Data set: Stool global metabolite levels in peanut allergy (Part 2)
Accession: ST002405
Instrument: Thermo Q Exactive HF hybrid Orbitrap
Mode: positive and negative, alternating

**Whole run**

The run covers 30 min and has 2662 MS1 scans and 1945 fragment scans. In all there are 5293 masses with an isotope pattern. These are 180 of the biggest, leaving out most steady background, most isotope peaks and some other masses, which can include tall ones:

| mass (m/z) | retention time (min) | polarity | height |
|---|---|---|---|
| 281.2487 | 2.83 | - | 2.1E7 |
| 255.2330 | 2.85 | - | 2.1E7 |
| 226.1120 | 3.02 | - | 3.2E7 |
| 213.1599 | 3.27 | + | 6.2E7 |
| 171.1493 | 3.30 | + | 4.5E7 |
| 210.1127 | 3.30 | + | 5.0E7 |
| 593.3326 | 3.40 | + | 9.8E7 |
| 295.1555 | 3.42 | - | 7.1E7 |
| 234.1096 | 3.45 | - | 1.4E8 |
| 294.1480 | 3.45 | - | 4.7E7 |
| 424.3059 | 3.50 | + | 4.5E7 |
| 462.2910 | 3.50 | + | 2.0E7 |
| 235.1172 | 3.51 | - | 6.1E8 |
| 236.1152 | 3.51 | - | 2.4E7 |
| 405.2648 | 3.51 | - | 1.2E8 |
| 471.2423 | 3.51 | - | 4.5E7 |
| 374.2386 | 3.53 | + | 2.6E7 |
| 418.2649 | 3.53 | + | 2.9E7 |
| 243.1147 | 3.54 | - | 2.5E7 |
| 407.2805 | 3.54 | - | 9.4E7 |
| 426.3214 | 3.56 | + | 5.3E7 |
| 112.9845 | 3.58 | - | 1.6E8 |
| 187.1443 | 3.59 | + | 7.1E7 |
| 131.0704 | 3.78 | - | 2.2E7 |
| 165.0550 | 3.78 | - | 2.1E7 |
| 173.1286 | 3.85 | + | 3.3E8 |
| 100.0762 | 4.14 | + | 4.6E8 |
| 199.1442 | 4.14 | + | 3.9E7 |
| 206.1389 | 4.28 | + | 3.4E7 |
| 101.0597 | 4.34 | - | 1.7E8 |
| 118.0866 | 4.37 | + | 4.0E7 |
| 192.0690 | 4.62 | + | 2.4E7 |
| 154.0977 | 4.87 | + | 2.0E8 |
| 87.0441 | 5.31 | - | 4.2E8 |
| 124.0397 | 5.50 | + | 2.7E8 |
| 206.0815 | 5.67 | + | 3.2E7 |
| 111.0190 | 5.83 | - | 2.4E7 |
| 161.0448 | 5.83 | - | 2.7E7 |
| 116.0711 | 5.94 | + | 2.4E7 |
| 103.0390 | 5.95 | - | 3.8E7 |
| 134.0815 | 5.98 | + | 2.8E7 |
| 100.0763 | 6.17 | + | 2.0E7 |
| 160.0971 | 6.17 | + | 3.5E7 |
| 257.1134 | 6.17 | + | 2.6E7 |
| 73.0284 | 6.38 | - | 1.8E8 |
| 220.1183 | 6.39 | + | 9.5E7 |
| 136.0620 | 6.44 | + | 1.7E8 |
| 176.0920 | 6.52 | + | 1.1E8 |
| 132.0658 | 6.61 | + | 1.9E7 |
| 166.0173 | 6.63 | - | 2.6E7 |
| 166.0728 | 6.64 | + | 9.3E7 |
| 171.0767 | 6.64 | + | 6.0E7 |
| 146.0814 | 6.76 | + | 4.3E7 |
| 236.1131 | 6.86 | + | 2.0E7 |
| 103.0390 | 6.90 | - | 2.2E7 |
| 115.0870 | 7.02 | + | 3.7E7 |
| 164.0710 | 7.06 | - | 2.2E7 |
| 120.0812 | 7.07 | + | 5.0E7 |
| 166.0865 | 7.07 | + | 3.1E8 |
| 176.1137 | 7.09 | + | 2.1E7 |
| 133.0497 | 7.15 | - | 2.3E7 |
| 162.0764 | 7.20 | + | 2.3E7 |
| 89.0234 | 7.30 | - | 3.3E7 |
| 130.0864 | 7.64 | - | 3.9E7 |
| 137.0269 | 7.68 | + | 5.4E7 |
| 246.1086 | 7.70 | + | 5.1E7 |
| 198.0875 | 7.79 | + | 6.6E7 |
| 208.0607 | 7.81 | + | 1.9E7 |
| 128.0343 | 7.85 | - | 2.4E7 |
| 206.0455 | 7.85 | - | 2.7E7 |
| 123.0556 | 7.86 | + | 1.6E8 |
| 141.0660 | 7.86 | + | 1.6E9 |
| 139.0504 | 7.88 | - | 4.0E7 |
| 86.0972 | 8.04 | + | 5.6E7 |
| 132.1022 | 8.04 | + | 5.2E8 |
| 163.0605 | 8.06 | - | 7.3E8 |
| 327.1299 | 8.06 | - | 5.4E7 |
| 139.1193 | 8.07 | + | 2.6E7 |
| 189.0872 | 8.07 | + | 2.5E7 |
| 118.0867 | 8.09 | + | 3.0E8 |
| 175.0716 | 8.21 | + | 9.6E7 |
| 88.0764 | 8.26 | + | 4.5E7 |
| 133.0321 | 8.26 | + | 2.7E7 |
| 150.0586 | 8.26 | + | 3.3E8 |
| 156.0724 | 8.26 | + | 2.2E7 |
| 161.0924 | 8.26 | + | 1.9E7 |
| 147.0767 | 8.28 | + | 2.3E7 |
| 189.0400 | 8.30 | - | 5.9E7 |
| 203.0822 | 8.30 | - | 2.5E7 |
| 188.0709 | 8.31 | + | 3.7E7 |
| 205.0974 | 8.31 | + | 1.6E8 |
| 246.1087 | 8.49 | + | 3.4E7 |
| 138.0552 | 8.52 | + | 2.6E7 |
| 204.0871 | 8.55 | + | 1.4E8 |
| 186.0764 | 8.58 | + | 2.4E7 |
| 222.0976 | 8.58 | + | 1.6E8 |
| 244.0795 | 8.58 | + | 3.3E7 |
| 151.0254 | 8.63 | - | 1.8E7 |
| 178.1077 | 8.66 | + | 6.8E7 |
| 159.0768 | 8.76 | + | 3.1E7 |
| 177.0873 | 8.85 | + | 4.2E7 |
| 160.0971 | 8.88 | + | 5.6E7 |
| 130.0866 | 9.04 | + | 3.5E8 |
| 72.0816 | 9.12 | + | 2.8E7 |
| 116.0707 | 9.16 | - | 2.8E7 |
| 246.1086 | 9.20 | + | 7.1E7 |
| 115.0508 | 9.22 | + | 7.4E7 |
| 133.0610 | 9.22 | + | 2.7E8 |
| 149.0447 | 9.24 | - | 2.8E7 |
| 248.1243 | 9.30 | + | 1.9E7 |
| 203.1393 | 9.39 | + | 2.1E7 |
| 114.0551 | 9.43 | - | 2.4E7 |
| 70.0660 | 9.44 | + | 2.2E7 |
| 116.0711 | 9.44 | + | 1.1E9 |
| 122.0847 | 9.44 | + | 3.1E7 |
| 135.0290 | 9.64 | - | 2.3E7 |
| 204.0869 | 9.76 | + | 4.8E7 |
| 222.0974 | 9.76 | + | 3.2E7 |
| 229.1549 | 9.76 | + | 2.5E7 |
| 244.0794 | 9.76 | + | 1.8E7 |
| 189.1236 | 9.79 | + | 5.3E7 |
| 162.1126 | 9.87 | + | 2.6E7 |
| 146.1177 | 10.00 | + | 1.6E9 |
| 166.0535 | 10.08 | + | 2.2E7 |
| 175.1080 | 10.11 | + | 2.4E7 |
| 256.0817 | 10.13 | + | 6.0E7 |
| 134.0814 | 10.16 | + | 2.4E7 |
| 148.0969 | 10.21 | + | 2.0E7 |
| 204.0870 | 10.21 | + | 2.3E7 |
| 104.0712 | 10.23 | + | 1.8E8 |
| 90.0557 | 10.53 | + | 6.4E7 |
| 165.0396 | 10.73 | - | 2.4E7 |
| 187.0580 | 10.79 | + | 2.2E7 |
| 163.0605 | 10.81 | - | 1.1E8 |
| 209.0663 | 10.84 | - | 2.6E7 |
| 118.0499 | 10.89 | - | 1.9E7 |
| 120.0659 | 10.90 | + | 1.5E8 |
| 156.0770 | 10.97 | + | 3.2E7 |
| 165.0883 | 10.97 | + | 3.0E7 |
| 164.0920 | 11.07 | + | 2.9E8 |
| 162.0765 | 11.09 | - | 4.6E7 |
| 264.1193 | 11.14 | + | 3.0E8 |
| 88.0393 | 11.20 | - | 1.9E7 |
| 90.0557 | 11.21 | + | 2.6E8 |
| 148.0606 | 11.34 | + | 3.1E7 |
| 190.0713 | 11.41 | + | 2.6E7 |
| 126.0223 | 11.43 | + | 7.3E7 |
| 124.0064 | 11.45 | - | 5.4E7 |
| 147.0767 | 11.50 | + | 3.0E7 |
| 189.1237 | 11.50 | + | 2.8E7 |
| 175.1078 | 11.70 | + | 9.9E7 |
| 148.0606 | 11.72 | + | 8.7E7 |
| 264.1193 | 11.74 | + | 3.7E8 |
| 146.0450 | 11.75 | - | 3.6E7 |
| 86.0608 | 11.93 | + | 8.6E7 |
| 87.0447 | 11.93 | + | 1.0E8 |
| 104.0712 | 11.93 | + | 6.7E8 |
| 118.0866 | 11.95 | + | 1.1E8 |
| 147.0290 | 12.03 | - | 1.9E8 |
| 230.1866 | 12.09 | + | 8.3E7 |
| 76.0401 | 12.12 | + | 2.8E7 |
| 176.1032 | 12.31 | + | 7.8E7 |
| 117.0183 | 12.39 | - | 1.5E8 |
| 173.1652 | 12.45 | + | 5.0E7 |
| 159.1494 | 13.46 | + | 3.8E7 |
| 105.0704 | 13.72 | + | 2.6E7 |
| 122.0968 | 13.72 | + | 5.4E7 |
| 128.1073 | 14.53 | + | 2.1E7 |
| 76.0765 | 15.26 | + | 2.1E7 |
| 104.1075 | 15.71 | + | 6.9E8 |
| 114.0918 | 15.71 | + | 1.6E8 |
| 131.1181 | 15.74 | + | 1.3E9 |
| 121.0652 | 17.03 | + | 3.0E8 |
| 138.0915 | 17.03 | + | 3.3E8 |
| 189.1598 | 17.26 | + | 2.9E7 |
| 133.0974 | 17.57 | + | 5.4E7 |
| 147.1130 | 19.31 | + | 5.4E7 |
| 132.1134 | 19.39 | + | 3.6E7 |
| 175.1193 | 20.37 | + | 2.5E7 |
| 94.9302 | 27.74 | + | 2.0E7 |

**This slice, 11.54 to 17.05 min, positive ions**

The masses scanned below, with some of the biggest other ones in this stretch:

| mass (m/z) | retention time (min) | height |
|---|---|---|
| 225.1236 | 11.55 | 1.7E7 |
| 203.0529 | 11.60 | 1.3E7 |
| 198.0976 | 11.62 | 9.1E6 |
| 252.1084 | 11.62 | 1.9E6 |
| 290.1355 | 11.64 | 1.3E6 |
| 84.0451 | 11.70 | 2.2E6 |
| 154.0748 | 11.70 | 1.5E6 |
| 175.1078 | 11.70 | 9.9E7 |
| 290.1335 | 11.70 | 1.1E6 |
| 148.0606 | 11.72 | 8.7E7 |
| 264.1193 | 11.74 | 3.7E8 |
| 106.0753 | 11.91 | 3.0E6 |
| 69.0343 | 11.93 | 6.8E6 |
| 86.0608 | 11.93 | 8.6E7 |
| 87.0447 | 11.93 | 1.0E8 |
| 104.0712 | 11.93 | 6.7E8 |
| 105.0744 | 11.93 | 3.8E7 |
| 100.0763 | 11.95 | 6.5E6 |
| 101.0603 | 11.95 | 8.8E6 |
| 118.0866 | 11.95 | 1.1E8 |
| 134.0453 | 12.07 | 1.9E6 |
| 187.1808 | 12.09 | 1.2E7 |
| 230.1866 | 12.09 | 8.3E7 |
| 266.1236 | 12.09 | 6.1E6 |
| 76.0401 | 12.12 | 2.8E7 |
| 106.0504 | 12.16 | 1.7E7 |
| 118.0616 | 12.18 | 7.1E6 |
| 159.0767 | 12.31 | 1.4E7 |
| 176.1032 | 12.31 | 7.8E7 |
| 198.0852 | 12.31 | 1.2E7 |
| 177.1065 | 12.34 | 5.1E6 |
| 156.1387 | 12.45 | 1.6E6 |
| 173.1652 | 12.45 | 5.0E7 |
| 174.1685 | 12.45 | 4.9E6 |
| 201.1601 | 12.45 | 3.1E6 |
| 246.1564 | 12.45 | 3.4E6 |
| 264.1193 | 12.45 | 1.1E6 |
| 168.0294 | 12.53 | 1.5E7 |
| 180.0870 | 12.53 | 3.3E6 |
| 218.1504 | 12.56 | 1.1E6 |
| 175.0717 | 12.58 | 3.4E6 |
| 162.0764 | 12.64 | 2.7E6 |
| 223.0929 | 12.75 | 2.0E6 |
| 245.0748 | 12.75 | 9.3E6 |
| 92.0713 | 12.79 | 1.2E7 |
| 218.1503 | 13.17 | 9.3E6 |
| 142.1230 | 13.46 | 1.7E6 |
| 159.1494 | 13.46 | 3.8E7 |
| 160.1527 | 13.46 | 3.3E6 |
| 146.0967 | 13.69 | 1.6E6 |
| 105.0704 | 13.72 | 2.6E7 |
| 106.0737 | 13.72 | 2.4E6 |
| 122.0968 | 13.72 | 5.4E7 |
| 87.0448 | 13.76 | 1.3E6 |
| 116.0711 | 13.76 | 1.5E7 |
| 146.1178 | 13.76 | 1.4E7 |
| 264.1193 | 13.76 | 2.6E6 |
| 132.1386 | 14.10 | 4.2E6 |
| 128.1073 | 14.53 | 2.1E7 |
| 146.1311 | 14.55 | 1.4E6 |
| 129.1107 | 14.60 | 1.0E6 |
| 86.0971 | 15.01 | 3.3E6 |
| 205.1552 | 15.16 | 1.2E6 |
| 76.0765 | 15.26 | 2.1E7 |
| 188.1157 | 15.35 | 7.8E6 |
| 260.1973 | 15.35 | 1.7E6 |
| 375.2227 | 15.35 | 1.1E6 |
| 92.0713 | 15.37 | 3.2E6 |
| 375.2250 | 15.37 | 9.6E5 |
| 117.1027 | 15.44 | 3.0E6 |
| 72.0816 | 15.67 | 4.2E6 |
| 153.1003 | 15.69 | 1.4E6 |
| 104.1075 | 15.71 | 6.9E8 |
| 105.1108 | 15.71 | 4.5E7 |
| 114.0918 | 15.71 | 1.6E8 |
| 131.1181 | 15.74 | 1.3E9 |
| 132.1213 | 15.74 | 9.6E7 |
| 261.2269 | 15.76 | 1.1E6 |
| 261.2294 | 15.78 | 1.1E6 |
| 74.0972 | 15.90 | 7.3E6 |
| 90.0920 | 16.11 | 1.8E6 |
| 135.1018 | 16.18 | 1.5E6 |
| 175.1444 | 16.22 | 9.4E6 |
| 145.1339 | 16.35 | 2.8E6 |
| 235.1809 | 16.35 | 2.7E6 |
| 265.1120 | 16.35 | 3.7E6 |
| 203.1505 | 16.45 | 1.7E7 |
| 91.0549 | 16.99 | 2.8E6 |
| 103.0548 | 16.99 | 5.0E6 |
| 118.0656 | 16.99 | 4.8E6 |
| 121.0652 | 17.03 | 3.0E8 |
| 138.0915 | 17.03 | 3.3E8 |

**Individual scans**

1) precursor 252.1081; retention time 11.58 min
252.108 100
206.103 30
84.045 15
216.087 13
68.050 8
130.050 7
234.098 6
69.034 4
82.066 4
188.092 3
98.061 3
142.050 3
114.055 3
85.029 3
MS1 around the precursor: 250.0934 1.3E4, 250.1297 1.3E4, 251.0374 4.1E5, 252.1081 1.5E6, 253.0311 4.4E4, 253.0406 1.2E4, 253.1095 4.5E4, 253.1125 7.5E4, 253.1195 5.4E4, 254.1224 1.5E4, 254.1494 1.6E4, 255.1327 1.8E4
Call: Tentatively O=C(O)CCC(NCC(O)C(O)CO)C(=O)O (C9H17NO7, [M+H]+). Confidence 0.60.
Peak assignments: m/z 252.108 C9H18NO7+ precursor; m/z 234.098 C9H16NO6+ loss of H2O; m/z 216.087 C9H14NO5+ loss of 2 H2O; m/z 206.103 C8H16NO5+ loss of CH2O2; m/z 188.092 C8H14NO4+ loss of CH2O2 + H2O; m/z 142.050 C6H8NO3+; m/z 130.050 C5H8NO3+ loss of C4H10O4; m/z 114.055 C5H8NO2+ loss of C4H10O5; m/z 98.061 C5H8NO+ loss of C4H10O6; m/z 85.029 C4H5O2+ loss of C5H13NO5; m/z 84.045 C4H6NO+ loss of C5H12O6; m/z 82.066 C5H8N+ loss of C4H10O7; m/z 69.034 C4H5O+ loss of C5H13NO6; m/z 68.050 C4H6N+ loss of C5H12O7
Structure candidates for C9H17NO7 [M+H]+, most likely first: O=C(O)CCC(NCC(O)C(O)CO)C(=O)O: 60%; something else: 40%

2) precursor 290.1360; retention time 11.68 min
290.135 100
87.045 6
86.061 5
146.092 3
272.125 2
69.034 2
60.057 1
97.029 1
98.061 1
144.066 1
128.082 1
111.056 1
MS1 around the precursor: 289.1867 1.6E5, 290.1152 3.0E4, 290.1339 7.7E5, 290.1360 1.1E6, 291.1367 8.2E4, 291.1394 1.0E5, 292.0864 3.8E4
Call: Tentative composition C11H20N3O6+. Confidence 0.62.
Peak assignments: m/z 290.135 C11H20N3O6+ precursor; m/z 272.125 C11H18N3O5+ loss of H2O; m/z 146.092 C5H12N3O2+ loss of C6H8O4; m/z 144.066 C6H10NO3+ loss of C5H10N2O3; m/z 128.082 C5H10N3O+ loss of C6H10O5; m/z 111.056 C5H7N2O+ loss of C6H13NO5; m/z 98.061 C5H8NO+ loss of C6H12N2O5; m/z 97.029 C5H5O2+ loss of C6H15N3O4; m/z 87.045 C4H7O2+; m/z 86.061 C4H8NO+; m/z 69.034 C4H5O+

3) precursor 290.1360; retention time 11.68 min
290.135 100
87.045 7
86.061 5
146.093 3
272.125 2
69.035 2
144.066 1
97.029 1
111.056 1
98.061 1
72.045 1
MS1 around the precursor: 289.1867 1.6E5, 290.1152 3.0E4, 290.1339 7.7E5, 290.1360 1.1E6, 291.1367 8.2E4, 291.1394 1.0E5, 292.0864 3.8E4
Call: Tentative composition C11H20N3O6+. Confidence 0.62.
Peak assignments: m/z 290.135 C11H20N3O6+ precursor; m/z 272.125 C11H18N3O5+ loss of H2O; m/z 146.093 C5H12N3O2+ loss of C6H8O4; m/z 144.066 C6H10NO3+ loss of C5H10N2O3; m/z 111.056 C5H7N2O+ loss of C6H13NO5; m/z 98.061 C5H8NO+ loss of C6H12N2O5; m/z 97.029 C5H5O2+ loss of C6H15N3O4; m/z 87.045 C4H7O2+; m/z 86.061 C4H8NO+; m/z 72.045 C3H6NO+; m/z 69.035 C4H5O+

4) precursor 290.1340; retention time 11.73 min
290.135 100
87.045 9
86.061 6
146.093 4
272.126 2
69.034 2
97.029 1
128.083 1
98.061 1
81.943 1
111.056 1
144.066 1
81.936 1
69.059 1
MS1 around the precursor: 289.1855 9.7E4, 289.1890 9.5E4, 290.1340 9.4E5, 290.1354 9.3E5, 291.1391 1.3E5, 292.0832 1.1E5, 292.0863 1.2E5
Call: Tentative composition C11H20N3O6+. Confidence 0.62.
Peak assignments: m/z 290.135 C11H20N3O6+ precursor; m/z 146.093 C5H12N3O2+ loss of C6H8O4; m/z 144.066 C6H10NO3+ loss of C5H10N2O3; m/z 128.083 C5H10N3O+ loss of C6H10O5; m/z 111.056 C5H7N2O+ loss of C6H13NO5; m/z 98.061 C5H8NO+ loss of C6H12N2O5; m/z 97.029 C5H5O2+ loss of C6H15N3O4; m/z 87.045 C4H7O2+; m/z 86.061 C4H8NO+; m/z 69.034 C4H5O+

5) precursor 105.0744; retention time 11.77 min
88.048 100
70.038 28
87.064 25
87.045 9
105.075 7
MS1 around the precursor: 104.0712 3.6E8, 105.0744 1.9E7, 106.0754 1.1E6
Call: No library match. No formula scored well. Losses from the precursor: NH3 to 88.048, H2O to 87.064, H2O + NH3 to 70.038.

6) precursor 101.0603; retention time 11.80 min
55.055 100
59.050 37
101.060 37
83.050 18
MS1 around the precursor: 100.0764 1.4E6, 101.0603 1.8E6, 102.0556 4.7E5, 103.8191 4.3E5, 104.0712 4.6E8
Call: C5H9O2+; most likely C5H8O2 as [M+H]+. No structure assigned. Confidence 0.99.
Peak assignments: m/z 101.060 C5H9O2+ precursor; m/z 83.050 C5H7O+ loss of H2O; m/z 59.050 C3H7O+ loss of C2H2O; m/z 55.055 C4H7+ loss of CH2O2
Structure candidates for C5H8O2 [M+H]+, most likely first: 5-valerolactone, O=C1CCCCO1: 44%; Gamma-Valerolactone, CC1CCC(=O)O1: 5%; something else: 51%

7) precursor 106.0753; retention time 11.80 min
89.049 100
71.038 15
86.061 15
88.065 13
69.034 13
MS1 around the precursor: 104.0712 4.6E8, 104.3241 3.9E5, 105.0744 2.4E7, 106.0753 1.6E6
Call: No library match. No formula scored well. Losses from the precursor: NH3 to 89.049, H2O to 88.065, H2O + NH3 to 71.038.

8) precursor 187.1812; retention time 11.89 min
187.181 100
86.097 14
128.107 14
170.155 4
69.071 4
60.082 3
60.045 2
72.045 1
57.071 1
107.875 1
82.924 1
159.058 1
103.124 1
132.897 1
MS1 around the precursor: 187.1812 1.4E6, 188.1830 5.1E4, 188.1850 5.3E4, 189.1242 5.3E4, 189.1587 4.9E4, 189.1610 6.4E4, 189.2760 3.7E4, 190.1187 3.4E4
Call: Composition C10H23N2O+; not identified further. Confidence 1.00.
Peak assignments: m/z 187.181 C10H23N2O+ precursor; m/z 170.155 C10H20NO+ loss of NH3; m/z 128.107 C7H14NO+ loss of C3H9N; m/z 86.097 C5H12N+ loss of C5H11NO; m/z 72.045 C3H6NO+ loss of C7H17N; m/z 69.071 C5H9+ loss of C5H14N2O; m/z 60.082 C3H10N+ loss of C7H13NO; m/z 60.045 C2H6NO+ loss of C8H17N; m/z 57.071 C4H9+ loss of C6H14N2O
Structure candidates for C10H23N2O [M]+, most likely first: 5-acetamidopentyl(trimethyl)azanium, CC(=O)NCCCCC[N+](C)(C)C: 45%; something else: 55%

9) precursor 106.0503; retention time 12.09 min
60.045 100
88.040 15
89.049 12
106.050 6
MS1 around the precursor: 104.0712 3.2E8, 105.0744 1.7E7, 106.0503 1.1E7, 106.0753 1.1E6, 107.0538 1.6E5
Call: SERINE, NC(CO)C(=O)O; C3H7NO3, [M+H]+. No standard was run. Confidence 0.92.
Peak assignments: m/z 106.050 C3H8NO3+ precursor; m/z 88.040 C3H6NO2+ loss of H2O; m/z 60.045 C2H6NO+ loss of CH2O2
Structure candidates for C3H7NO3 [M+H]+, most likely first: SERINE, NC(CO)C(=O)O: 92%; something else: 8%

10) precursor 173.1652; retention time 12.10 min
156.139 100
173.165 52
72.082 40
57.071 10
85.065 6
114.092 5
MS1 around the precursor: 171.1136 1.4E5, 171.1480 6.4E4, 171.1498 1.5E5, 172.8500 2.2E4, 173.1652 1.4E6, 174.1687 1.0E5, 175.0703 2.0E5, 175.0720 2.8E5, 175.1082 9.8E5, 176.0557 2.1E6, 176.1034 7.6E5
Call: C9H21N2O+; most likely C9H20N2O as [M+H]+. No structure assigned. Confidence 0.99.
Peak assignments: m/z 173.165 C9H21N2O+ precursor; m/z 156.139 C9H18NO+ loss of NH3; m/z 114.092 C6H12NO+ loss of C3H9N; m/z 85.065 C5H9O+ loss of C4H12N2; m/z 72.082 C4H10N+ loss of C5H11NO; m/z 57.071 C4H9+ loss of C5H12N2O

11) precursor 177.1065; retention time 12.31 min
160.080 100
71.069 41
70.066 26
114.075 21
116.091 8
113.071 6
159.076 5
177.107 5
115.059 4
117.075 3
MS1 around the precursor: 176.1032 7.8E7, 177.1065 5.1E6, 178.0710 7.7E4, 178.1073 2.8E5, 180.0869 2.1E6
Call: Composition C6H14N3O3+; not identified further. The selected precursor is its M+1 isotope peak.

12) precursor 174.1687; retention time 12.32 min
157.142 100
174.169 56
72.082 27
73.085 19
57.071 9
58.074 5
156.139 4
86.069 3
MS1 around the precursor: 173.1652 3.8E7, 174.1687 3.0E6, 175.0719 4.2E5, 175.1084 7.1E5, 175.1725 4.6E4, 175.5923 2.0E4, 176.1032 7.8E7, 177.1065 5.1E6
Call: Composition C9H21N2O+; not identified further. The selected precursor is its M+1 isotope peak.

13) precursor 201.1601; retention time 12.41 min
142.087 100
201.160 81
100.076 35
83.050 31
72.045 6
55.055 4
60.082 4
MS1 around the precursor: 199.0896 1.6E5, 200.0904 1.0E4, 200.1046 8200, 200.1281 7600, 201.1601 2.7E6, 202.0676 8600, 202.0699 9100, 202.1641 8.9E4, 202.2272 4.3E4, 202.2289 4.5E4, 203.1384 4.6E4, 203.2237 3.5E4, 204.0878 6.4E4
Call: Composition C10H21N2O2+; not identified further. Confidence 1.00.
Peak assignments: m/z 201.160 C10H21N2O2+ precursor; m/z 142.087 C7H12NO2+ loss of C3H9N; m/z 100.076 C5H10NO+ loss of C5H11NO; m/z 83.050 C5H7O+ loss of C5H14N2O; m/z 72.045 C3H6NO+ loss of C7H15NO
Structure candidates for C10H21N2O2 [M]+, most likely first: CC(=O)CC(C[N+](C)(C)C)NC(C)=O (in silico): 13%; CC(=O)NC(=O)CCCC[N+](C)(C)C (in silico): 3%; something else: 84%

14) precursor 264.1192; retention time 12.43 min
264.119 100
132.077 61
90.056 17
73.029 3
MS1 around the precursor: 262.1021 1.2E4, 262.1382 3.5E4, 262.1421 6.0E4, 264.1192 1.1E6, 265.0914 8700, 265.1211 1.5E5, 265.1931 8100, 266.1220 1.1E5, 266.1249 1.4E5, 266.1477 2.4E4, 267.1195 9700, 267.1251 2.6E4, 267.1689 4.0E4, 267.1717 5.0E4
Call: C9H18N3O6+; most likely C9H17N3O6 as [M+H]+. No structure assigned. Confidence 0.92. Likely class: Carboxylic acids and derivatives.
Peak assignments: m/z 264.119 C9H18N3O6+ precursor; m/z 132.077 C4H10N3O2+ loss of C5H8O4; m/z 90.056 C3H8NO2+ loss of C6H10N2O4; m/z 73.029 C3H5O2+ loss of C6H13N3O4
Structure candidates for C9H17N3O6 [M+H]+, most likely first: Creatine riboside, CN(CC(=O)O)C(N)=NC1OC(CO)C(O)C1O: 35%; CN(CC(=O)OC1OCC(O)C(O)C1O)C(=N)N (in silico): 3%; something else: 62%

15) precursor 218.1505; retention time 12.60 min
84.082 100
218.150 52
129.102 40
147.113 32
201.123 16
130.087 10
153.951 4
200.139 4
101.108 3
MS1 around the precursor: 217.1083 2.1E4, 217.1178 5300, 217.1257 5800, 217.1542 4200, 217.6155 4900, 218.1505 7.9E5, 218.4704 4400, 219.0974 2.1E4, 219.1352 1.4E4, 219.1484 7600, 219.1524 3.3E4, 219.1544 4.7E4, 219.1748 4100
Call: Composition C9H20N3O3+; not identified further. Confidence 1.00. Likely class: Carboxylic acids and derivatives.
Peak assignments: m/z 218.150 C9H20N3O3+ precursor; m/z 201.123 C9H17N2O3+ loss of NH3; m/z 147.113 C6H15N2O2+ loss of C3H5NO; m/z 130.087 C6H12NO2+ loss of C3H8N2O; m/z 129.102 C6H13N2O+ loss of C3H7NO2; m/z 84.082 C5H10N+ loss of C4H10N2O3

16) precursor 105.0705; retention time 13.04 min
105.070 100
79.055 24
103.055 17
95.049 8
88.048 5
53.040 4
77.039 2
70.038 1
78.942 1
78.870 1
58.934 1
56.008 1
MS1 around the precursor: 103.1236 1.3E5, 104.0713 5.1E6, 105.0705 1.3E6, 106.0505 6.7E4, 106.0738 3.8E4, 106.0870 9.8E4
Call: Composition C8H9+; not identified further.

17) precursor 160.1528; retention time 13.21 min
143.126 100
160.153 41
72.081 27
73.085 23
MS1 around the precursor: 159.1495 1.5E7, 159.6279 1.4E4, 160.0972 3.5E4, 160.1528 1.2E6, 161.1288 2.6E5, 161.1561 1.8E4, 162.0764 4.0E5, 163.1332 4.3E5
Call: Composition C8H19N2O+; not identified further. The selected precursor is its M+1 isotope peak.

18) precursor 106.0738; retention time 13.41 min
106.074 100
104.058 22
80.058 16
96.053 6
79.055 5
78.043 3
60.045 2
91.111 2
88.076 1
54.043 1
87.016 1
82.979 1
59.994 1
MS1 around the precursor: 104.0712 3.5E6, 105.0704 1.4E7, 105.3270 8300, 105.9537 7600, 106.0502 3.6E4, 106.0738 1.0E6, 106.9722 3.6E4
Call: Tentative composition C8H9+. The selected precursor is its M+1 isotope peak.

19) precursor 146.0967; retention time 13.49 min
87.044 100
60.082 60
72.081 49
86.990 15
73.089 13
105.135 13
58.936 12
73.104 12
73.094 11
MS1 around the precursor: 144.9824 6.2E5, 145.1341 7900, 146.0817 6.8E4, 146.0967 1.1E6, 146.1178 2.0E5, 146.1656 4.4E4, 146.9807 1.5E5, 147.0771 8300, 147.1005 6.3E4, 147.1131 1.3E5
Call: Composition C10H12N+; not identified further. Another ion of the same compound would help confirm this.

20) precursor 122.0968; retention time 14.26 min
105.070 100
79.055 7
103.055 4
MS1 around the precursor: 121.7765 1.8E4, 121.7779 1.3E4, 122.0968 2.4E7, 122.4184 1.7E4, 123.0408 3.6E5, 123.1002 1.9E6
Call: Composition C8H12N+; not identified further. Confidence 1.00.
Peak assignments: m/z 105.070 C8H9+ loss of NH3; m/z 79.055 C6H7+ loss of C2H5N

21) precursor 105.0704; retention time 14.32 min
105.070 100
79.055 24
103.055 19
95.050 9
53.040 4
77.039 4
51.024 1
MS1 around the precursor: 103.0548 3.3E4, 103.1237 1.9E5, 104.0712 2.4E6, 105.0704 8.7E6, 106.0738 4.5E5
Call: Elutes with scan 20, which has this ion among its fragments, so it may be a piece broken off in the ion source. Going by this scan only: Composition C8H9+; not identified further. Confidence 1.00.
Peak assignments: m/z 105.070 C8H9+ precursor; m/z 79.055 C6H7+ loss of C2H2; m/z 77.039 C6H5+ loss of C2H4; m/z 53.040 C4H5+ loss of C4H4

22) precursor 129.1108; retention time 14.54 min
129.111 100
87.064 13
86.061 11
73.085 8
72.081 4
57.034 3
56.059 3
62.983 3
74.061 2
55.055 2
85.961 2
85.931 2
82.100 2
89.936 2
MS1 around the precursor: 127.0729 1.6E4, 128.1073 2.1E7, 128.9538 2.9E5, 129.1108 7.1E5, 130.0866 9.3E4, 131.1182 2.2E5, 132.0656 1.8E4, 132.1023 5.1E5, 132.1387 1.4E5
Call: Tentative composition C7H14NO+. The selected precursor is its M+1 isotope peak.

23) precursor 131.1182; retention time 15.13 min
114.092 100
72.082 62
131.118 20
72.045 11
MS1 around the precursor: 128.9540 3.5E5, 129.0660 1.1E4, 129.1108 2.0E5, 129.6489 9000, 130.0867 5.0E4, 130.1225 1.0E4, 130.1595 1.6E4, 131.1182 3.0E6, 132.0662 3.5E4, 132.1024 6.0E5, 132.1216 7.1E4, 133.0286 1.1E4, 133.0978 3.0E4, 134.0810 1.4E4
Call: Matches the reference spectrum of N-acetylputrescine. Formula C6H14N2O, ion [M+H]+, structure CC(=O)NCCCCN.
Peak assignments: m/z 131.118 C6H15N2O+ precursor; m/z 114.092 C6H12NO+ loss of NH3; m/z 72.082 C4H10N+ (*CCCCN); m/z 72.045 C3H6NO+ loss of C3H9N

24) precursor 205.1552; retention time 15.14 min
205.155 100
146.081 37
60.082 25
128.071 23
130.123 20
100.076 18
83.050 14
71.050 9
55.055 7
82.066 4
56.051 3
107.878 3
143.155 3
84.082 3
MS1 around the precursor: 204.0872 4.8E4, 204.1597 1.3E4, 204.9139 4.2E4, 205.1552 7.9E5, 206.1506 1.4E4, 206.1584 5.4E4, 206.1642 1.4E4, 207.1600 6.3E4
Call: Composition C9H21N2O3+; not identified further. Confidence 0.99.
Peak assignments: m/z 205.155 C9H21N2O3+ precursor; m/z 146.081 C6H12NO3+ loss of C3H9N; m/z 143.155 C8H19N2+ loss of CH2O3; m/z 130.123 C7H16NO+ loss of C2H5NO2; m/z 128.071 C6H10NO2+; m/z 100.076 C5H10NO+ loss of C4H11NO2; m/z 84.082 C5H10N+ loss of C4H11NO3; m/z 83.050 C5H7O+; m/z 82.066 C5H8N+; m/z 71.050 C4H7O+ loss of C5H14N2O2; m/z 60.082 C3H10N+ loss of C6H11NO3; m/z 56.051 C3H6N+ loss of C6H15NO3; m/z 55.055 C4H7+ loss of C5H14N2O3
Structure candidates for C9H20N2O3 [M+H]+, most likely first: 3-Hydroxy-N6,N6,N6-trimethyl-lysine, C[N+](C)(C)CCCC(O)C(N)C(=O)[O-]: 38%; something else: 62%

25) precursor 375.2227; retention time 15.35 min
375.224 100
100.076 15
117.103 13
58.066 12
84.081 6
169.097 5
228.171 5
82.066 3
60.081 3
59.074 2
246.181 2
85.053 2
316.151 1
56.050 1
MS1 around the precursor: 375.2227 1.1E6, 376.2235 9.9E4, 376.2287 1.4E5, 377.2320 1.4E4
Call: Tentative composition C16H31N4O6+. Confidence 0.87. Likely class: Carboxylic acids and derivatives. This scan alone may not settle the call.
Peak assignments: m/z 375.224 C16H31N4O6+ precursor; m/z 316.151 C13H22N3O6+ loss of C3H9N; m/z 246.181 C11H24N3O3+ loss of C5H7NO3; m/z 228.171 C11H22N3O2+ loss of C5H9NO4; m/z 169.097 C8H13N2O2+; m/z 117.103 C5H13N2O+; m/z 100.076 C5H10NO+; m/z 84.081 C5H10N+; m/z 82.066 C5H8N+; m/z 60.081 C3H10N+; m/z 58.066 C3H8N+; m/z 56.050 C3H6N+

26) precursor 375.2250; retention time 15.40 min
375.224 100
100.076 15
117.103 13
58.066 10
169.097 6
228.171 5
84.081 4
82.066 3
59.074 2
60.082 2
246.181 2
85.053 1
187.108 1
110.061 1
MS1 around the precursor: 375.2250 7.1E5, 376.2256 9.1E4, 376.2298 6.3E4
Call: Tentative composition C16H31N4O6+. Confidence 0.53.
Peak assignments: m/z 375.224 C16H31N4O6+ precursor; m/z 246.181 C11H24N3O3+ loss of C5H7NO3; m/z 228.171 C11H22N3O2+ loss of C5H9NO4; m/z 187.108 C8H15N2O3+ loss of C8H16N2O3; m/z 169.097 C8H13N2O2+; m/z 117.103 C5H13N2O+; m/z 110.061 C6H8NO+; m/z 100.076 C5H10NO+; m/z 84.081 C5H10N+; m/z 82.066 C5H8N+; m/z 60.082 C3H10N+; m/z 58.066 C3H8N+

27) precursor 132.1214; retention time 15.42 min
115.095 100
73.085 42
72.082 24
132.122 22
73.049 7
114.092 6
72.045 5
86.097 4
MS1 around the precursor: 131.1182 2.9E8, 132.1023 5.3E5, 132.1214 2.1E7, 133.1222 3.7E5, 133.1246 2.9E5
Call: Composition C6H15N2O+; not identified further. The selected precursor is its M+1 isotope peak.

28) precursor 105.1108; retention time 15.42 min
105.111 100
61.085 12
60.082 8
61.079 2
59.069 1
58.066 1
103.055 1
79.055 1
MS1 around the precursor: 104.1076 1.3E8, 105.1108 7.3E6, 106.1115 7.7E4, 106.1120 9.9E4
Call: Tentative composition C5H14NO+. The selected precursor is its M+1 isotope peak.

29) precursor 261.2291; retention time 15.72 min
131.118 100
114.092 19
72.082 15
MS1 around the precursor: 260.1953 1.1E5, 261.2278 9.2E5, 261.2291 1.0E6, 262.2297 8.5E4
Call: This mass peaks at the same time as that of scan 23, and together they fit one molecule, C6H14N2O, as [M+H]+ there and [2M+H]+ here. Going by this scan only: Possibly a dimer of the ion at 131.118. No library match. Candidate ion formulas, none certain: C12H29N4O2+, score 0.56. Top candidate: [M+H]+ of C12H28N4O2. Under C12H29N4O2+: assigned product ions: 131.118 C6H15N2O+, 114.092 C6H12NO+, 72.082 C4H10N+.

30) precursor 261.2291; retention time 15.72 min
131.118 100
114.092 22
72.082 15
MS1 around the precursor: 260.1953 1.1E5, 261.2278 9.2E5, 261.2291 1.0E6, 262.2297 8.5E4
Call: This mass peaks at the same time as that of scan 23, and together they fit one molecule, C6H14N2O, as [M+H]+ there and [2M+H]+ here. Going by this scan only: Possibly a dimer of the ion at 131.118. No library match. Candidate ion formulas, none certain: C12H29N4O2+, score 0.49. Low-mass fragments fit 114.092 C6H12NO+, 72.082 C4H10N+.

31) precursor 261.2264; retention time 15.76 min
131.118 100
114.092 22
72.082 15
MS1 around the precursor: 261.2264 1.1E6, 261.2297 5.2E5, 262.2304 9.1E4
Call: Possibly a dimer of the ion at 131.118. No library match. No formula scored well.

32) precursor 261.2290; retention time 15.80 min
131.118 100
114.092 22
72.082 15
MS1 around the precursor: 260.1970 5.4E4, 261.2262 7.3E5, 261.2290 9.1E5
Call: This mass peaks at the same time as that of scan 23, and the two masses fit one molecule, C6H14N2O, as [M+H]+ there and [2M+H]+ here. Going by this scan only: Possibly a dimer of the ion at 131.118. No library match. Candidate ion formulas, none certain: C12H29N4O2+, score 0.55. Top candidate: [M+H]+ of C12H28N4O2. Under C12H29N4O2+: fragments: 131.118 C6H15N2O+, 114.092 C6H12NO+, 72.082 C4H10N+.

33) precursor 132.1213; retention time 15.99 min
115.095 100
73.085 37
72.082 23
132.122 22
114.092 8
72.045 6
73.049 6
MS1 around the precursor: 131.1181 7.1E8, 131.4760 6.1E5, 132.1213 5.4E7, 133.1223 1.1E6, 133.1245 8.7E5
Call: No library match. No formula scored well. Losses from the precursor: NH3 to 115.095.

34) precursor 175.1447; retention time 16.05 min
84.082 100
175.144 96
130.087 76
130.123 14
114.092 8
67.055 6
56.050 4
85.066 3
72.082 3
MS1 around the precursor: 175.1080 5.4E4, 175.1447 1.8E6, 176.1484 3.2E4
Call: C8H19N2O2+; most likely C8H18N2O2 as [M+H]+. No structure assigned. Confidence 0.80.
Peak assignments: m/z 175.144 C8H19N2O2+ precursor; m/z 130.123 C7H16NO+ loss of CH3NO; m/z 130.087 C6H12NO2+ loss of C2H7N; m/z 114.092 C6H12NO+ loss of C2H7NO; m/z 84.082 C5H10N+ loss of C3H9NO2; m/z 67.055 C5H7+
Structure candidates for C8H18N2O2 [M+H]+, most likely first: N6,N6-Dimethyllysine, CN(C)CCCCC(N)C(=O)O: 38%; 2-amino-6-(ethylamino)hexanoic acid, CCNCCCCC(N)C(=O)O: 5%; something else: 57%

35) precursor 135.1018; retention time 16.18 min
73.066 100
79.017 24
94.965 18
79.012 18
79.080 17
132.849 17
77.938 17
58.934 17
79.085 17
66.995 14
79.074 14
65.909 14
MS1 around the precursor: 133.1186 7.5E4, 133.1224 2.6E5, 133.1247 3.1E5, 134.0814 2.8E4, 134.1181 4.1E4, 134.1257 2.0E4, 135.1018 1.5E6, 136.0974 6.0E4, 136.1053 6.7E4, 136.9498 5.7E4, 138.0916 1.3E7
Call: C6H15O3+; most likely C6H14O3 as [M+H]+. No structure assigned. Some main peaks are unassigned, so the spectrum may be mixed.

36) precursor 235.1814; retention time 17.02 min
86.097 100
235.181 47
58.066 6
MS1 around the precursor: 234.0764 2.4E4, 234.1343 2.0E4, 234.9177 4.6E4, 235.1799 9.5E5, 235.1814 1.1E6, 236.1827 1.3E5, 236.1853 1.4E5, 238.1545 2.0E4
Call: C14H23N2O+; most likely C14H22N2O as [M+H]+. No structure assigned. Confidence 0.99.
Peak assignments: m/z 235.181 C14H23N2O+ precursor; m/z 86.097 C5H12N+ loss of C9H11NO; m/z 58.066 C3H8N+ loss of C11H15NO

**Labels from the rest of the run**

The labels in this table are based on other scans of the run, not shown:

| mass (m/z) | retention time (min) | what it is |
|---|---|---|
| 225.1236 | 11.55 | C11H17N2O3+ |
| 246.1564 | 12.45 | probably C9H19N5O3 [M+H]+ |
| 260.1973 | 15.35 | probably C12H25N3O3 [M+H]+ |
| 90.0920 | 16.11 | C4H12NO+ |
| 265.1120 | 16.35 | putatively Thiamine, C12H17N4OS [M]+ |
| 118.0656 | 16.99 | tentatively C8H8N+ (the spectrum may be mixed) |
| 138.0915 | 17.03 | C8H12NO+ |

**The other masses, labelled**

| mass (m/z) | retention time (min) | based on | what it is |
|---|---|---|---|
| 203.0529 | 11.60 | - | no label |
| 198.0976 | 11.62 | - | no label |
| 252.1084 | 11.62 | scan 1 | tentatively O=C(O)CCC(NCC(O)C(O)CO)C(=O)O, C9H17NO7 [M+H]+ |
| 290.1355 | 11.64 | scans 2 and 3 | tentatively C11H20N3O6+ |
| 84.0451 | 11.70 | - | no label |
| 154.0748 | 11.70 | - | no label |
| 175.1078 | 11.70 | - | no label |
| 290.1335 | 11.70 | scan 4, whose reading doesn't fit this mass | no label |
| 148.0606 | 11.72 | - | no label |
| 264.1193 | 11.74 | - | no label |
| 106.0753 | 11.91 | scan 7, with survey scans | probably an isotope peak of 104.0712 |
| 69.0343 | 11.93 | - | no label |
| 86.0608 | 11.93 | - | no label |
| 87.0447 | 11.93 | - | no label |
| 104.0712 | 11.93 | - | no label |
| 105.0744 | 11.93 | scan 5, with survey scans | probably an isotope peak of 104.0712 |
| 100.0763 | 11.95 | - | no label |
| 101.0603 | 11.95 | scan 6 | probably C5H8O2 [M+H]+ |
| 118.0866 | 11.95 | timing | probably [M+NH4]+ of the molecule that gives 101.0603 (C5H8O2) |
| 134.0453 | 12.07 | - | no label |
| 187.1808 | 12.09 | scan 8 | C10H23N2O+ |
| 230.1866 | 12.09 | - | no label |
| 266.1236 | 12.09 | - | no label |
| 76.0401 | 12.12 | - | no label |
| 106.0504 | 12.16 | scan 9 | SERINE, C3H7NO3 [M+H]+ |
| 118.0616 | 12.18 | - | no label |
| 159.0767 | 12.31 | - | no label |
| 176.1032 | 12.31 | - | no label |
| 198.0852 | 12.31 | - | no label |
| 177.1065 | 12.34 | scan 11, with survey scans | probably an isotope peak of 176.1032 |
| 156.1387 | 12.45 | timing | probably [M+H-NH3]+ of the molecule that gives 173.1652 (C9H20N2O) |
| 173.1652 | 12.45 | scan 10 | probably C9H20N2O [M+H]+ |
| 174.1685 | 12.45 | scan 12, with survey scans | probably an isotope peak of 173.1652 |
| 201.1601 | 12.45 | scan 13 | C10H21N2O2+ |
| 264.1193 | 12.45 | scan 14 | probably C9H17N3O6 [M+H]+ |
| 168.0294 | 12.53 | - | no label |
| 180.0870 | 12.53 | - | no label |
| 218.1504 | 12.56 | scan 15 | C9H20N3O3+ |
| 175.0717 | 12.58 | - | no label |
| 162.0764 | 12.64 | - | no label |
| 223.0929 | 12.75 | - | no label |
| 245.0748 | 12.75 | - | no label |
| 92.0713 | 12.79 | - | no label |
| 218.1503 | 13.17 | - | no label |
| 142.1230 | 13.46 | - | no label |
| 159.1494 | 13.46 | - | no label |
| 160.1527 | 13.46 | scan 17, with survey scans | probably an isotope peak of 159.1494 |
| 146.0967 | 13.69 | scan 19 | probably C10H12N+ |
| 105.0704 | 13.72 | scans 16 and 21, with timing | C8H9+, probably an in-source fragment of the molecule that gives 122.0968 (C8H12N+) |
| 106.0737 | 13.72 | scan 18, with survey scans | probably an isotope peak of 105.0704 |
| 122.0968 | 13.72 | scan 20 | C8H12N+ |
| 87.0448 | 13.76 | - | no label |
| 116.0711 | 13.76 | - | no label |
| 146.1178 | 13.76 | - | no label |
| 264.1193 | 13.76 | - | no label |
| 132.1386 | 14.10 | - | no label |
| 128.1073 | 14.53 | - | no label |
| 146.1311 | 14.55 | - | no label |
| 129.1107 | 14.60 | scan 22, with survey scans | probably an isotope peak of 128.1073 |
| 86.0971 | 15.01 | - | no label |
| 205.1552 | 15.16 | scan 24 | C9H21N2O3+ |
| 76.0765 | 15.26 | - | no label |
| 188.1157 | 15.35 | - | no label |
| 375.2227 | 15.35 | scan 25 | tentatively C16H31N4O6+ |
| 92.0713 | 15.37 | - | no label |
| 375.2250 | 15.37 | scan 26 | tentatively C16H31N4O6+ |
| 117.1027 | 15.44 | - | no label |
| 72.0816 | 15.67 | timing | probably an in-source fragment of the molecule that gives 131.1181 (putatively N-acetylputrescine) |
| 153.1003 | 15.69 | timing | probably [M+Na]+ of the molecule that gives 131.1181 (putatively N-acetylputrescine) |
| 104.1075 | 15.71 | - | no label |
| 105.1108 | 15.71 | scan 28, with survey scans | probably an isotope peak of 104.1075 |
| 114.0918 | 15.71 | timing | probably [M+H-NH3]+ of the molecule that gives 131.1181 (putatively N-acetylputrescine) |
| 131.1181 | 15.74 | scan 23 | putatively N-acetylputrescine, C6H14N2O [M+H]+ |
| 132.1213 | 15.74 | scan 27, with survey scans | probably an isotope peak of 131.1181 |
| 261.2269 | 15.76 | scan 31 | no label |
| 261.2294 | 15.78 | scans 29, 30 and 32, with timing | probably [2M+H]+ of the molecule that gives 131.1181 (putatively N-acetylputrescine) |
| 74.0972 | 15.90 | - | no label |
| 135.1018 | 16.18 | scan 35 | probably C6H14O3 [M+H]+ (the spectrum may be mixed) |
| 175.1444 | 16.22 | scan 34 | probably C8H18N2O2 [M+H]+ |
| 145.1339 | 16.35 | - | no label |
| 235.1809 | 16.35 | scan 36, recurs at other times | probably C14H22N2O [M+H]+ (perhaps background, or a peak's tail) |
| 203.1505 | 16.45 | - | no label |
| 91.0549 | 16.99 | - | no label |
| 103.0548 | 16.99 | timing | probably [M+H-H2O]+ of the molecule that gives 138.0915 (C8H8O) |
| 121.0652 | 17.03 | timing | probably [M+H]+ of the molecule that gives 138.0915 (C8H8O) |

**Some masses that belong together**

- At 11.95 min, 2 masses probably come from one molecule, C5H8O2: 101.0603 [M+H]+ and 118.0866 [M+NH4]+.
- At 12.45 min, 2 masses probably come from one molecule, C9H20N2O: 173.1652 [M+H]+ and 156.1387 [M+H-NH3]+.
- At 15.74 min, 5 masses probably come from one molecule, putatively N-acetylputrescine (C6H14N2O): 131.1181 [M+H]+, 153.1003 [M+Na]+, 261.2294 [2M+H]+, 114.0918 [M+H-NH3]+ and 72.0816 fragment.
- At 17.03 min, 3 masses probably come from one molecule, C8H8O: 138.0915 [M+NH4]+, 121.0652 [M+H]+ and 103.0548 [M+H-H2O]+.